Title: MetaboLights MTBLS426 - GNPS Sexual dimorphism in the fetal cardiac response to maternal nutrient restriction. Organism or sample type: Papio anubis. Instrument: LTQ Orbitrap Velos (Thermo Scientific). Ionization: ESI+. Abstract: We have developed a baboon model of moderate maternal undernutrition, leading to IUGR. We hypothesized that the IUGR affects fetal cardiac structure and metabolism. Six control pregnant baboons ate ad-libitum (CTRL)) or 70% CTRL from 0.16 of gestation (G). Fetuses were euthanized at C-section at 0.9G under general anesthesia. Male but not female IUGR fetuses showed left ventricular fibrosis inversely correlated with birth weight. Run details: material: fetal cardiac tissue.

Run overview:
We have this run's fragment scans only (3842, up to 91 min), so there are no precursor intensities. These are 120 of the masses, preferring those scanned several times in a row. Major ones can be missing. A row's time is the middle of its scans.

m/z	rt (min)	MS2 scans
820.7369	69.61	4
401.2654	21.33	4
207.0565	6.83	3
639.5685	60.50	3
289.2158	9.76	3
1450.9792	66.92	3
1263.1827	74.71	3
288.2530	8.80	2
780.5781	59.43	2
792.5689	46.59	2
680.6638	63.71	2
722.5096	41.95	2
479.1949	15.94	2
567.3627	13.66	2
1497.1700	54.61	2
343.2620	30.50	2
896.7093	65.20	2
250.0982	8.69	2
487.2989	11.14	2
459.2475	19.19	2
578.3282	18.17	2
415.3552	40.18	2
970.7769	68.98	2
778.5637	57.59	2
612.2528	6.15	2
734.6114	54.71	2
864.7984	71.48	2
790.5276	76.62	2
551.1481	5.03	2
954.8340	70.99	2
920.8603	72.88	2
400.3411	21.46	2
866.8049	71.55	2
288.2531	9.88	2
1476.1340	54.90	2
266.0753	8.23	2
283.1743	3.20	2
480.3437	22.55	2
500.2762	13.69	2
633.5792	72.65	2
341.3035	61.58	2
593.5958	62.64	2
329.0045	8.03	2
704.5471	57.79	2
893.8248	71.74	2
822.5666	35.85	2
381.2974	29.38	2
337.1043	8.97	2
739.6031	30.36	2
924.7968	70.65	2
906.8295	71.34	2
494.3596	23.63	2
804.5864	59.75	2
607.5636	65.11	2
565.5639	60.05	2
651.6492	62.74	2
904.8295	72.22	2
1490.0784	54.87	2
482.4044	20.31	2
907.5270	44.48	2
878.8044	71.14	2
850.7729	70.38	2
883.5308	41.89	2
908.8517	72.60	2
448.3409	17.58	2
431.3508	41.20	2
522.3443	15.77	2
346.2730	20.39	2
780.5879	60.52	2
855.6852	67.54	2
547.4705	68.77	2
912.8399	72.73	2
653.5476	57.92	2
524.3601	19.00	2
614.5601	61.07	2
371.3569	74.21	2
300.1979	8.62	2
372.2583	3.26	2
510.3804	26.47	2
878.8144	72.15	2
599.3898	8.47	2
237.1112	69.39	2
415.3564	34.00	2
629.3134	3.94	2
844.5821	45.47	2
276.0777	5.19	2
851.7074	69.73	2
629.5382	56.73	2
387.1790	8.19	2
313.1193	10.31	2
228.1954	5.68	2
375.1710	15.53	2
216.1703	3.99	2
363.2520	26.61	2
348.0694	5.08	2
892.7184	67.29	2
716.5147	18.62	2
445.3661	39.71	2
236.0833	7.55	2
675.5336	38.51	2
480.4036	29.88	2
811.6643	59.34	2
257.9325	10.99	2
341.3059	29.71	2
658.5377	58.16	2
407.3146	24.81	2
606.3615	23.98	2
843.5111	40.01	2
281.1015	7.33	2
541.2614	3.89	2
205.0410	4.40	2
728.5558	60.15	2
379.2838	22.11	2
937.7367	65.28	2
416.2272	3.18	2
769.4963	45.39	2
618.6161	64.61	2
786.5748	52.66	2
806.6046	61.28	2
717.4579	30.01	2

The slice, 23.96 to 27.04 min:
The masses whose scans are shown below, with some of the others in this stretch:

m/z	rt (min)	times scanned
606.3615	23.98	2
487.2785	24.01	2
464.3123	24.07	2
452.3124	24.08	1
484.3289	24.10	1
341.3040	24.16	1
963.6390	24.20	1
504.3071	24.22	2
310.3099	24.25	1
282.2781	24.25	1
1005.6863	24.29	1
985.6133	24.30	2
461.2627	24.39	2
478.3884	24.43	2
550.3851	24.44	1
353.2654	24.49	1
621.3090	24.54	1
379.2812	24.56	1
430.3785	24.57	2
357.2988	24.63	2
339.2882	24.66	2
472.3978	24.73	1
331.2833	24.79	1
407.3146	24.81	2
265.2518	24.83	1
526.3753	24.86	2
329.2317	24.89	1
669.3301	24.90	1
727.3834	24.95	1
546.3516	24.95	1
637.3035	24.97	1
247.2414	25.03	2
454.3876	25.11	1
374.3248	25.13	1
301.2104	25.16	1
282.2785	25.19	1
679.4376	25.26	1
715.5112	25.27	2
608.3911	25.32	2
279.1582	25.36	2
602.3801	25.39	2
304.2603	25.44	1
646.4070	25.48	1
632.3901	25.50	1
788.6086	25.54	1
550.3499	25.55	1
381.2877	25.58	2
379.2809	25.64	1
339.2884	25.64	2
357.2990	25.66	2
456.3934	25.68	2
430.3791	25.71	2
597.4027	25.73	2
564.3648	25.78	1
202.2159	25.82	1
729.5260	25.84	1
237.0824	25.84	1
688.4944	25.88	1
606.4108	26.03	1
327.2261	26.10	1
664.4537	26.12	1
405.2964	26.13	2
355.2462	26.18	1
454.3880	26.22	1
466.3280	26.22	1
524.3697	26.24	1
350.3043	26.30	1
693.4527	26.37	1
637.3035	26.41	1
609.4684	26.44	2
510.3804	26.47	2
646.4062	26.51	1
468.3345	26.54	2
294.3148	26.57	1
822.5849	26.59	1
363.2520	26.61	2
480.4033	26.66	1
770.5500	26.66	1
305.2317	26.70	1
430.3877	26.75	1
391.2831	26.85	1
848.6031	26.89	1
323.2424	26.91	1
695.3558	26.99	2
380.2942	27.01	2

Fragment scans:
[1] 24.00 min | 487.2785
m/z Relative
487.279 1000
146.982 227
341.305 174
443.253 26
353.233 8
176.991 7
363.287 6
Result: C23H45NaO7P+; most likely C23H45O7P as [M+Na]+. No structure assigned.
Annotated peaks:
146.982 C2H5NaO4P+
341.305 C21H41O3+
487.279 C23H45NaO7P+ precursor
Possible structures for C23H45O7P [M+Na]+ (probability):
CCCCCCCCCCCCCCCCCC(=O)OCC(O)COP1(=O)OCCO1 (in silico), p=19%
not listed, p=81%

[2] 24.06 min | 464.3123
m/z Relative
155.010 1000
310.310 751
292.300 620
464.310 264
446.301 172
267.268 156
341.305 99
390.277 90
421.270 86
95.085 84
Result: [M+H]+ of C23H46NO6P. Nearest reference: LPE O-18:2; the fit is partial. Double-bond position and branching are not determined.
Annotated peaks:
95.085 C7H11+
155.010 C3H8O5P+
292.300 C20H38N+
310.310 C20H40NO+
390.277 C20H41NO4P+ loss of C3H6O2
446.301 C23H45NO5P+ loss of H2O
464.310 C23H47NO6P+ precursor

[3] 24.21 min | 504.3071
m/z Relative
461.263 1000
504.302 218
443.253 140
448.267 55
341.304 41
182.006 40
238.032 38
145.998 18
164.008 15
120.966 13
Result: C23H48NO7P, seen as [M+Na]+: LPE 18:0.
Annotated peaks:
145.998 C2H6NNaO3P+
164.008 C2H8NNaO4P+
341.304 C21H41O3+
443.253 C21H41NaO6P+ loss of C2H7NO
461.263 C21H43NaO7P+ loss of C2H5N
504.302 C23H48NNaO7P+ precursor

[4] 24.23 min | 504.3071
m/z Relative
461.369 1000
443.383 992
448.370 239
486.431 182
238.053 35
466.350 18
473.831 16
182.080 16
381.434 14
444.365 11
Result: Ion formula C23H48NNaO7P+; adduct and structure open. A better scan would help confirm this. Some main peaks are unassigned, so the spectrum may be mixed.

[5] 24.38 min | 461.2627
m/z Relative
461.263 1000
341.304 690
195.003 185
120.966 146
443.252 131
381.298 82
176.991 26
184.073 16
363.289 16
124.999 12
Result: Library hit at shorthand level: LPA 18:0 | C21H43O7P | [M+Na]+. The spectrum gives chain length, not branching or attachment site.
Annotated peaks:
195.003 C3H9NaO6P+
381.298 C21H42NaO4+ loss of HPO3
443.252 C21H41NaO6P+ loss of H2O
461.263 C21H43NaO7P+ precursor

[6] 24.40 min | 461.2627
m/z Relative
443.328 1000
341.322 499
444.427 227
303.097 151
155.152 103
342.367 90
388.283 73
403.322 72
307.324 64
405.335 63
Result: Ion formula C21H43NaO7P+; adduct and structure open. A better scan would help confirm this. Some main peaks are unassigned, so the spectrum may be mixed.

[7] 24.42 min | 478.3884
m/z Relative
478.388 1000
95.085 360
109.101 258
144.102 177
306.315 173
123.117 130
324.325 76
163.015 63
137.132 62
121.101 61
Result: Ion formula probably C29H52NO4+.
Annotated peaks:
95.085 C7H11+
109.101 C8H13+
121.101 C9H13+
123.117 C9H15+
137.132 C10H17+
144.102 C7H14NO2+
306.315 C21H40N+
324.325 C21H42NO+
478.388 C29H52NO4+ precursor

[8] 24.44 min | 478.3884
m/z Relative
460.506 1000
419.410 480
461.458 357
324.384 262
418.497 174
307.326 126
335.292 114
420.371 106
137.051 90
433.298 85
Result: Ion formula probably C29H52NO4+. A better scan would help confirm this. Some main peaks are unassigned, so the spectrum may be mixed.

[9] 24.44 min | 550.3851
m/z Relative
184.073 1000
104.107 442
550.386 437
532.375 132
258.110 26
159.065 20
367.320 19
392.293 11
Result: LPC 20:1, C28H56NO7P, [M+H]+; lysophosphatidylcholine by its class-specific fragments.
Annotated peaks:
104.107 C5H14NO+
184.073 C5H15NO4P+
532.375 C28H55NO6P+ loss of H2O
550.386 C28H57NO7P+ precursor

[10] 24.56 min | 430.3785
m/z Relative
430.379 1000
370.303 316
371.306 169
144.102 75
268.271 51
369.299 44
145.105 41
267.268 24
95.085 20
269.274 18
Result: Mass differences fit C3H9N to 371.306. Low-mass fragments fit 144.102 C7H14NO2+, 95.085 C7H11+. No formula scored well. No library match.

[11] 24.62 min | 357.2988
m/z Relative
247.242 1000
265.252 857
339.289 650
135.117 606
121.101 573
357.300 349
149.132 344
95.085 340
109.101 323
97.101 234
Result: Lipid MG 18:1 (C21H40O4, [M+H]+), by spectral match. Double-bond position and branching are not determined.
Annotated peaks:
95.085 C7H11+
97.101 C7H13+
109.101 C8H13+
121.101 C9H13+
135.117 C10H15+
149.132 C11H17+
247.242 C18H31+
265.252 C18H33O+ loss of C3H8O3
339.289 C21H39O3+ loss of H2O
357.300 C21H41O4+ precursor

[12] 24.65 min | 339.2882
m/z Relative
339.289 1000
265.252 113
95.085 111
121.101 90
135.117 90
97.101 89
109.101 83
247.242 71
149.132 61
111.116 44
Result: Ion formula C21H39O3+; adduct and structure open.
Annotated peaks:
95.085 C7H11+
97.101 C7H13+
109.101 C8H13+
111.116 C8H15+
121.101 C9H13+
135.117 C10H15+
149.132 C11H17+
247.242 C18H31+ loss of C3H8O3
265.252 C18H33O+ loss of C3H6O2
339.289 C21H39O3+ precursor

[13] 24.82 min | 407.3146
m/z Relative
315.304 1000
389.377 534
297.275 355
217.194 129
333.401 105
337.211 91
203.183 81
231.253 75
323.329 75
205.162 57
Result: Ion formula probably C25H43O4+.
Annotated peaks:
217.194 C16H25+
315.304 C23H39+ loss of C2H4O4
323.329 C22H43O+ loss of C3O3

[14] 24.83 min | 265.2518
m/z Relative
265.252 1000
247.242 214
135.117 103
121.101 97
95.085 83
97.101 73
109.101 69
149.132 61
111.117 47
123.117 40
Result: Ion formula C18H33O+; adduct and structure open.
Annotated peaks:
95.085 C7H11+
97.101 C7H13+
109.101 C8H13+
111.117 C8H15+
121.101 C9H13+
123.117 C9H15+
135.117 C10H15+
149.132 C11H17+
247.242 C18H31+ loss of H2O
265.252 C18H33O+ precursor

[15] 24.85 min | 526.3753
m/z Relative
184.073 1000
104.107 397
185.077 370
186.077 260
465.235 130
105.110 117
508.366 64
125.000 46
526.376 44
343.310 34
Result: Ion formula probably C26H55NO7P+. Class: Glycerophospholipids. The selected precursor is its M+2 isotope peak.

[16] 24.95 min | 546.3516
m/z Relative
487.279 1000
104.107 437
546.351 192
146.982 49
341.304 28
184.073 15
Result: Probably LPC 18:0, C26H54NO7P, as [M+Na]+.
Annotated peaks:
104.107 C5H14NO+
146.982 C2H5NaO4P+
487.279 C23H45NaO7P+ loss of C3H9N
546.351 C26H54NNaO7P+ precursor

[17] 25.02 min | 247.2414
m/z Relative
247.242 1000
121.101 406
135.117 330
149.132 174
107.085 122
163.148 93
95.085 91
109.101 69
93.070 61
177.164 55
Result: Ion formula C18H31+; adduct and structure open.
Annotated peaks:
93.070 C7H9+
95.085 C7H11+
107.085 C8H11+
109.101 C8H13+
121.101 C9H13+
135.117 C10H15+
149.132 C11H17+ loss of C7H14
163.148 C12H19+ loss of C6H12
177.164 C13H21+ loss of C5H10
247.242 C18H31+ precursor

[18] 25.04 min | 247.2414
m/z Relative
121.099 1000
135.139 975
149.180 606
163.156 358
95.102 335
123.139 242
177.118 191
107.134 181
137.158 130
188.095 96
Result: Ion formula C18H31+; adduct and structure open. A better scan would help confirm this. Some main peaks are unassigned, so the spectrum may be mixed.

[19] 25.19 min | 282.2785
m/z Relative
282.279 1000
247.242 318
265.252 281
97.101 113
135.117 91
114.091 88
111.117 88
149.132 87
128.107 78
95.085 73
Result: C18H35NO, seen as [M+H]+: FA 18:1 amide.
Annotated peaks:
95.085 C7H11+
97.101 C7H13+
111.117 C8H15+
114.091 C6H12NO+
128.107 C7H14NO+
135.117 C10H15+
149.132 C11H17+
247.242 C18H31+ loss of H2O + NH3
265.252 C18H33O+ loss of NH3
282.279 C18H36NO+ precursor

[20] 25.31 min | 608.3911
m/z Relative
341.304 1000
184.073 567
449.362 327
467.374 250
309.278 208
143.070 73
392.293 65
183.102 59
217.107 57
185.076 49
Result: Ion formula probably C30H59NO9P+.
Annotated peaks:
143.070 C7H11O3+
183.102 C10H15O3+
184.073 C5H15NO4P+
217.107 C10H17O5+
309.278 C20H37O2+
341.304 C21H41O3+
392.293 C20H43NO4P+
449.362 C28H49O4+
467.374 C28H51O5+

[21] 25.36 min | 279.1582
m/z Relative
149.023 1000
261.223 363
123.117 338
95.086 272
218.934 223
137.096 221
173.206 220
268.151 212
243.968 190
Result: C16H23O4+; most likely C16H22O4 as [M+H]+. No structure assigned.
Annotated peaks:
95.086 C7H11+
123.117 C9H15+
137.096 C9H13O+
149.023 C8H5O3+
Possible structures for C16H22O4 [M+H]+ (probability):
Dibutyl phthalate, CCCCOC(=O)c1ccccc1C(=O)OCCCC, p=22%
not listed, p=78%

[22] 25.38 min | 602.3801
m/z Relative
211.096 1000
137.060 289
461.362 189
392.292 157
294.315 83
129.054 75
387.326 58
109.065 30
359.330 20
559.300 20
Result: Probably PE 26:3, C31H56NO8P, as [M+H]+.
Annotated peaks:
129.054 C6H9O3+
137.060 C8H9O2+
211.096 C11H15O4+
294.315 C20H40N+
387.326 C26H43O2+
392.292 C20H43NO4P+
461.362 C29H49O4+

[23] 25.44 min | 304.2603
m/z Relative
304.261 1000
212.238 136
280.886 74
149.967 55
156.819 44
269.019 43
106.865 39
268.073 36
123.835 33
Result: Ion formula C18H35NNaO+; adduct and structure open. Another ion of the same compound would help confirm this.

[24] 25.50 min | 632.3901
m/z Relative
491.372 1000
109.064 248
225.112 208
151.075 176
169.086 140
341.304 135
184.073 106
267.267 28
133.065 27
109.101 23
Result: Ion formula C32H59NO9P+; adduct and structure open.
Annotated peaks:
109.064 C7H9O+
151.075 C9H11O2+
169.086 C9H13O3+
184.073 C5H15NO4P+
225.112 C12H17O4+
341.304 C21H41O3+
491.372 C30H51O5+

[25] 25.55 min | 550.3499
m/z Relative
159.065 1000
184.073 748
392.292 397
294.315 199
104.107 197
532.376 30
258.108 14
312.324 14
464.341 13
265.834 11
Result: [M+H]+ of C27H52NO8P; a weak lead is CCCCCCCCCCCCC=COCC(COP(=O)(O)OCCNC(=O)CCCCC)OC(C)=O or something close to it.
Annotated peaks:
104.107 C5H14NO+
159.065 C7H11O4+
184.073 C5H15NO4P+
294.315 C20H40N+
392.292 C20H43NO4P+

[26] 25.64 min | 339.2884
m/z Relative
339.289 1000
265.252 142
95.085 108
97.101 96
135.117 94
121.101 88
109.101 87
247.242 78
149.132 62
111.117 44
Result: Ion formula C21H39O3+; adduct and structure open.
Annotated peaks:
95.085 C7H11+
97.101 C7H13+
109.101 C8H13+
111.117 C8H15+
121.101 C9H13+
135.117 C10H15+
149.132 C11H17+
247.242 C18H31+ loss of C3H8O3
265.252 C18H33O+ loss of C3H6O2
339.289 C21H39O3+ precursor

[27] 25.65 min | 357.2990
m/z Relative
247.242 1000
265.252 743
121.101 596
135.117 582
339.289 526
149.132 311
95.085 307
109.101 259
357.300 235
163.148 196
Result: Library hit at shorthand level: MG 18:1 | C21H40O4 | [M+H]+.
Annotated peaks:
95.085 C7H11+
109.101 C8H13+
121.101 C9H13+
135.117 C10H15+
149.132 C11H17+
163.148 C12H19+
247.242 C18H31+
265.252 C18H33O+ loss of C3H8O3
339.289 C21H39O3+ loss of H2O
357.300 C21H41O4+ precursor

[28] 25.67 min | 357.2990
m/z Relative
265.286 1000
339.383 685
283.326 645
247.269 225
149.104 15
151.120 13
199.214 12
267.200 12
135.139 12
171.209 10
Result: Ion formula C21H41O4+; adduct and structure open. A better scan would help confirm this. Some main peaks are unassigned, so the spectrum may be mixed.

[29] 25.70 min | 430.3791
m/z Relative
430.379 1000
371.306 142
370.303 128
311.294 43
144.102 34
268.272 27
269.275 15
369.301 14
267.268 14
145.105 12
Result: Mass differences fit C3H9N to 371.306. Low-mass fragments fit 144.102 C7H14NO2+. No formula scored well. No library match.

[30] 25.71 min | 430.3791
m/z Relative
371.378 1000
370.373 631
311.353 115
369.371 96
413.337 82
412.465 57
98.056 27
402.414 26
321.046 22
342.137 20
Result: Formula candidates: C25H53NO2P+ 0.10. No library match.

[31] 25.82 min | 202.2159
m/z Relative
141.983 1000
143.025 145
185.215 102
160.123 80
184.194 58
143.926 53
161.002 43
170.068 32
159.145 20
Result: Ion formula probably C12H28NO+. Some main peaks are unassigned, so the spectrum may be mixed.

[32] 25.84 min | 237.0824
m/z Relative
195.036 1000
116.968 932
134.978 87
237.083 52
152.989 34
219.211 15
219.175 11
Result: Reads as inorganic or metal-containing ion.

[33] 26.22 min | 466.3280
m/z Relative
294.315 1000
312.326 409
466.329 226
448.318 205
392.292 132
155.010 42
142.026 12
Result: C23H49NO6P+; most likely C23H48NO6P as [M+H]+. No structure assigned.
Annotated peaks:
155.010 C3H8O5P+
294.315 C20H40N+
312.326 C20H42NO+
392.292 C20H43NO4P+ loss of C3H6O2
448.318 C23H47NO5P+ loss of H2O
466.329 C23H49NO6P+ precursor

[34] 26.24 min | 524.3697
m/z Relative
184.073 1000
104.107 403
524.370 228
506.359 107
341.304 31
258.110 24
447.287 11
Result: [M+H]+ of LPC 18:0, C26H54NO7P (rule-based lipid annotation).
Annotated peaks:
104.107 C5H14NO+
184.073 C5H15NO4P+
506.359 C26H53NO6P+ loss of H2O
524.370 C26H55NO7P+ precursor

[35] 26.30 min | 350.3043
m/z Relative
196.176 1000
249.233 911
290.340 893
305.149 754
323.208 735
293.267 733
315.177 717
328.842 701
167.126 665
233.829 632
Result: Ion formula probably C22H40NO2+. Some main peaks are unassigned, so the spectrum may be mixed.

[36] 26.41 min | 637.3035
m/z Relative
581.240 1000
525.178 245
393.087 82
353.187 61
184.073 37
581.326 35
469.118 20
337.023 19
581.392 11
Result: Mass differences fit C4H8 to 581.240. Formula candidates: C35H51KO6P+ 0.20. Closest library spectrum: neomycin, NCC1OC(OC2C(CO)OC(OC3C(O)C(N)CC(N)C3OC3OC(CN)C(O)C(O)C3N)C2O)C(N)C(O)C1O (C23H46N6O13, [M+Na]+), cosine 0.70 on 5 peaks; too weak to name it.

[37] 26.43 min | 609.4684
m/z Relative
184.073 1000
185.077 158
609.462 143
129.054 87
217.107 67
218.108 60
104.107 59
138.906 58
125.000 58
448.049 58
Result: Low-mass fragments fit 104.107 C5H14NO+. No formula scored well. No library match.

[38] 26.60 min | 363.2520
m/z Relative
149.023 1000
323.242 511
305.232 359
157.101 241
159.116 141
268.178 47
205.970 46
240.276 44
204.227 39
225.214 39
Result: Ion formula probably C22H35O4+. Class: Benzene and substituted derivatives.
Annotated peaks:
149.023 C8H5O3+
157.101 C12H13+
159.116 C12H15+

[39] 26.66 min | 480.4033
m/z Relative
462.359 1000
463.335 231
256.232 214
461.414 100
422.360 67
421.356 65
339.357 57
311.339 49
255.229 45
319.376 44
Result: Ion formula probably C29H54NO4+. A better scan would help confirm this. Some main peaks are unassigned, so the spectrum may be mixed.

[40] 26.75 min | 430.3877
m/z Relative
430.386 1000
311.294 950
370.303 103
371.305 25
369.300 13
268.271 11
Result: Ion formula C25H52NO4+; adduct and structure open.
Annotated peaks:
311.294 C20H39O2+
430.386 C25H52NO4+ precursor

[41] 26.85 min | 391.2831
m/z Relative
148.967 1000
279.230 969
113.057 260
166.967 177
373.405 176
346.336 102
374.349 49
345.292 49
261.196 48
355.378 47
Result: Ion formula probably C24H39O4+. Some main peaks are unassigned, so the spectrum may be mixed.

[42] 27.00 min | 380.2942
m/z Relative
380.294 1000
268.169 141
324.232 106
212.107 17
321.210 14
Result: C26H38NO+; most likely C26H37NO as [M+H]+. No structure assigned.
Annotated peaks:
212.107 C14H14NO+
268.169 C18H22NO+
324.232 C22H30NO+ loss of C4H8
380.294 C26H38NO+ precursor
Possible structures for C26H37NO [M+H]+ (probability):
2-phenyl-N-(2,4,6-tritert-butylphenyl)acetamide, CC(C)(C)c1cc(C(C)(C)C)c(NC(=O)Cc2ccccc2)c(C(C)(C)C)c1, p=22%
Cc1ccc(C(=O)Nc2c(C(C)(C)C)cc(C(C)(C)C)cc2C(C)(C)C)cc1 (in silico), p=4%
not listed, p=74%

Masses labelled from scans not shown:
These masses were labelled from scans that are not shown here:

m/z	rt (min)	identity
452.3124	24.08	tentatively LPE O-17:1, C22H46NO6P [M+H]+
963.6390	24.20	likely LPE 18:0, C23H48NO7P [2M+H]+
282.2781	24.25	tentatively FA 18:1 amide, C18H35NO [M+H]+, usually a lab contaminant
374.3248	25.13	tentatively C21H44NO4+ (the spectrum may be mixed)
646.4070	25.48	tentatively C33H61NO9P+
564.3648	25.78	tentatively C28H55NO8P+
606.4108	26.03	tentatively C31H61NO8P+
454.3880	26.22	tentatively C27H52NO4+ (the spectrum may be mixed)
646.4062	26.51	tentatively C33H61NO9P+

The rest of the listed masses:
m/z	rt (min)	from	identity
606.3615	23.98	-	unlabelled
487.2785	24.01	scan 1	probably C23H45O7P [M+Na]+
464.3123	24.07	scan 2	tentatively LPE O-18:2 or an isomer, C23H46NO6P [M+H]+
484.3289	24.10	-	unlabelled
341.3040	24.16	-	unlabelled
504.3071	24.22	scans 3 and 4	putatively LPE 18:0, C23H48NO7P [M+Na]+
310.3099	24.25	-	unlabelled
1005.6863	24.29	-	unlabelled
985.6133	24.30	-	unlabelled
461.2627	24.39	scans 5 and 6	putatively LPA 18:0, C21H43O7P [M+Na]+
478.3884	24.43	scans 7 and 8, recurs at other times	tentatively C29H52NO4+ (perhaps background, or a peak's tail)
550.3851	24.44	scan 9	LPC 20:1, C28H56NO7P [M+H]+
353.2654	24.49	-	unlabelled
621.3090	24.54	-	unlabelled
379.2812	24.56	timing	probably [M+Na]+ of the molecule that gives 357.2988 (putatively MG 18:1)
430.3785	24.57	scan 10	unlabelled
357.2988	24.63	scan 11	putatively MG 18:1, C21H40O4 [M+H]+
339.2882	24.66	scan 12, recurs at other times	C21H39O3+ (perhaps background, or a peak's tail)
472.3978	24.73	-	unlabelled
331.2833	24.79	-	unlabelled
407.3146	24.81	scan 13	tentatively C25H43O4+
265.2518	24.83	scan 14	C18H33O+
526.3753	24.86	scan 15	perhaps an isotope peak of C26H55NO7P+
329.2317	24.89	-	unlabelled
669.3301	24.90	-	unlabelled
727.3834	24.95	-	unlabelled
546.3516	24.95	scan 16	likely LPC 18:0, C26H54NO7P [M+Na]+
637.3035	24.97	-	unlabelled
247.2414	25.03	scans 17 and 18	C18H31+
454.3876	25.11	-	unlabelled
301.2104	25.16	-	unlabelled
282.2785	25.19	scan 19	putatively FA 18:1 amide, C18H35NO [M+H]+, usually a lab contaminant
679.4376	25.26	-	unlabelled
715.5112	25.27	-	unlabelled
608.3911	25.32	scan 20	tentatively C30H59NO9P+
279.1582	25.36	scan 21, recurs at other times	probably C16H22O4 [M+H]+ (perhaps background, or a peak's tail)
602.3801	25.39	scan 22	likely PE 26:3, C31H56NO8P [M+H]+
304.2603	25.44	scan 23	probably C18H35NNaO+
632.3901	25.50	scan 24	C32H59NO9P+
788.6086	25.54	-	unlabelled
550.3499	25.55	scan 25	tentatively CCCCCCCCCCCCC=COCC(COP(=O)(O)OCCNC(=O)CCCCC)OC(C)=O or an isomer, C27H52NO8P [M+H]+
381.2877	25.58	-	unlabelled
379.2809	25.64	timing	probably [M+Na]+ of the molecule that gives 357.2990 (putatively MG 18:1)
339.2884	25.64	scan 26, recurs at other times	C21H39O3+ (perhaps background, or a peak's tail)
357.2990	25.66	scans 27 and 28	putatively MG 18:1, C21H40O4 [M+H]+
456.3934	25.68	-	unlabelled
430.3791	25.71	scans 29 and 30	unlabelled
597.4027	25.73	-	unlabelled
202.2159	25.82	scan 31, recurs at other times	tentatively C12H28NO+ (the spectrum may be mixed) (perhaps background, or a peak's tail)
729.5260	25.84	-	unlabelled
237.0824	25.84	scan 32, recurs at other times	probably an inorganic or metal-containing ion (perhaps background, or a peak's tail)
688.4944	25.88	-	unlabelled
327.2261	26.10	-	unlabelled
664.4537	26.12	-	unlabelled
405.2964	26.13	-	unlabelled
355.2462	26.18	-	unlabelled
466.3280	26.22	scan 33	probably C23H48NO6P [M+H]+
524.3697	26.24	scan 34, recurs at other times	LPC 18:0, C26H54NO7P [M+H]+ (perhaps background, or a peak's tail)
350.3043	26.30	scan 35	tentatively C22H40NO2+ (the spectrum may be mixed)
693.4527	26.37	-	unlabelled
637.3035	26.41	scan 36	unlabelled
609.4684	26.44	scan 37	unlabelled
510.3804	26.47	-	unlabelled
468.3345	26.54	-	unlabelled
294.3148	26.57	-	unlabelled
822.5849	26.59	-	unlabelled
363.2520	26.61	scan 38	tentatively C22H35O4+
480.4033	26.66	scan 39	tentatively C29H54NO4+ (the spectrum may be mixed)
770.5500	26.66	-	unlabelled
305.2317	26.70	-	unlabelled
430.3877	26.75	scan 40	C25H52NO4+
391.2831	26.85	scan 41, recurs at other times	tentatively C24H39O4+ (the spectrum may be mixed) (perhaps background, or a peak's tail)
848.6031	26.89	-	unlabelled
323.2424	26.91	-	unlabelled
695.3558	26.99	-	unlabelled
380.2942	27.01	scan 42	probably C26H37NO [M+H]+

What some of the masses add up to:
- At 24.63 min, 2 masses probably come from one molecule, putatively MG 18:1 (C21H40O4): 357.2988 [M+H]+ and 379.2812 [M+Na]+.
- At 25.66 min, 2 masses probably come from one molecule, putatively MG 18:1 (C21H40O4): 357.2990 [M+H]+ and 379.2809 [M+Na]+.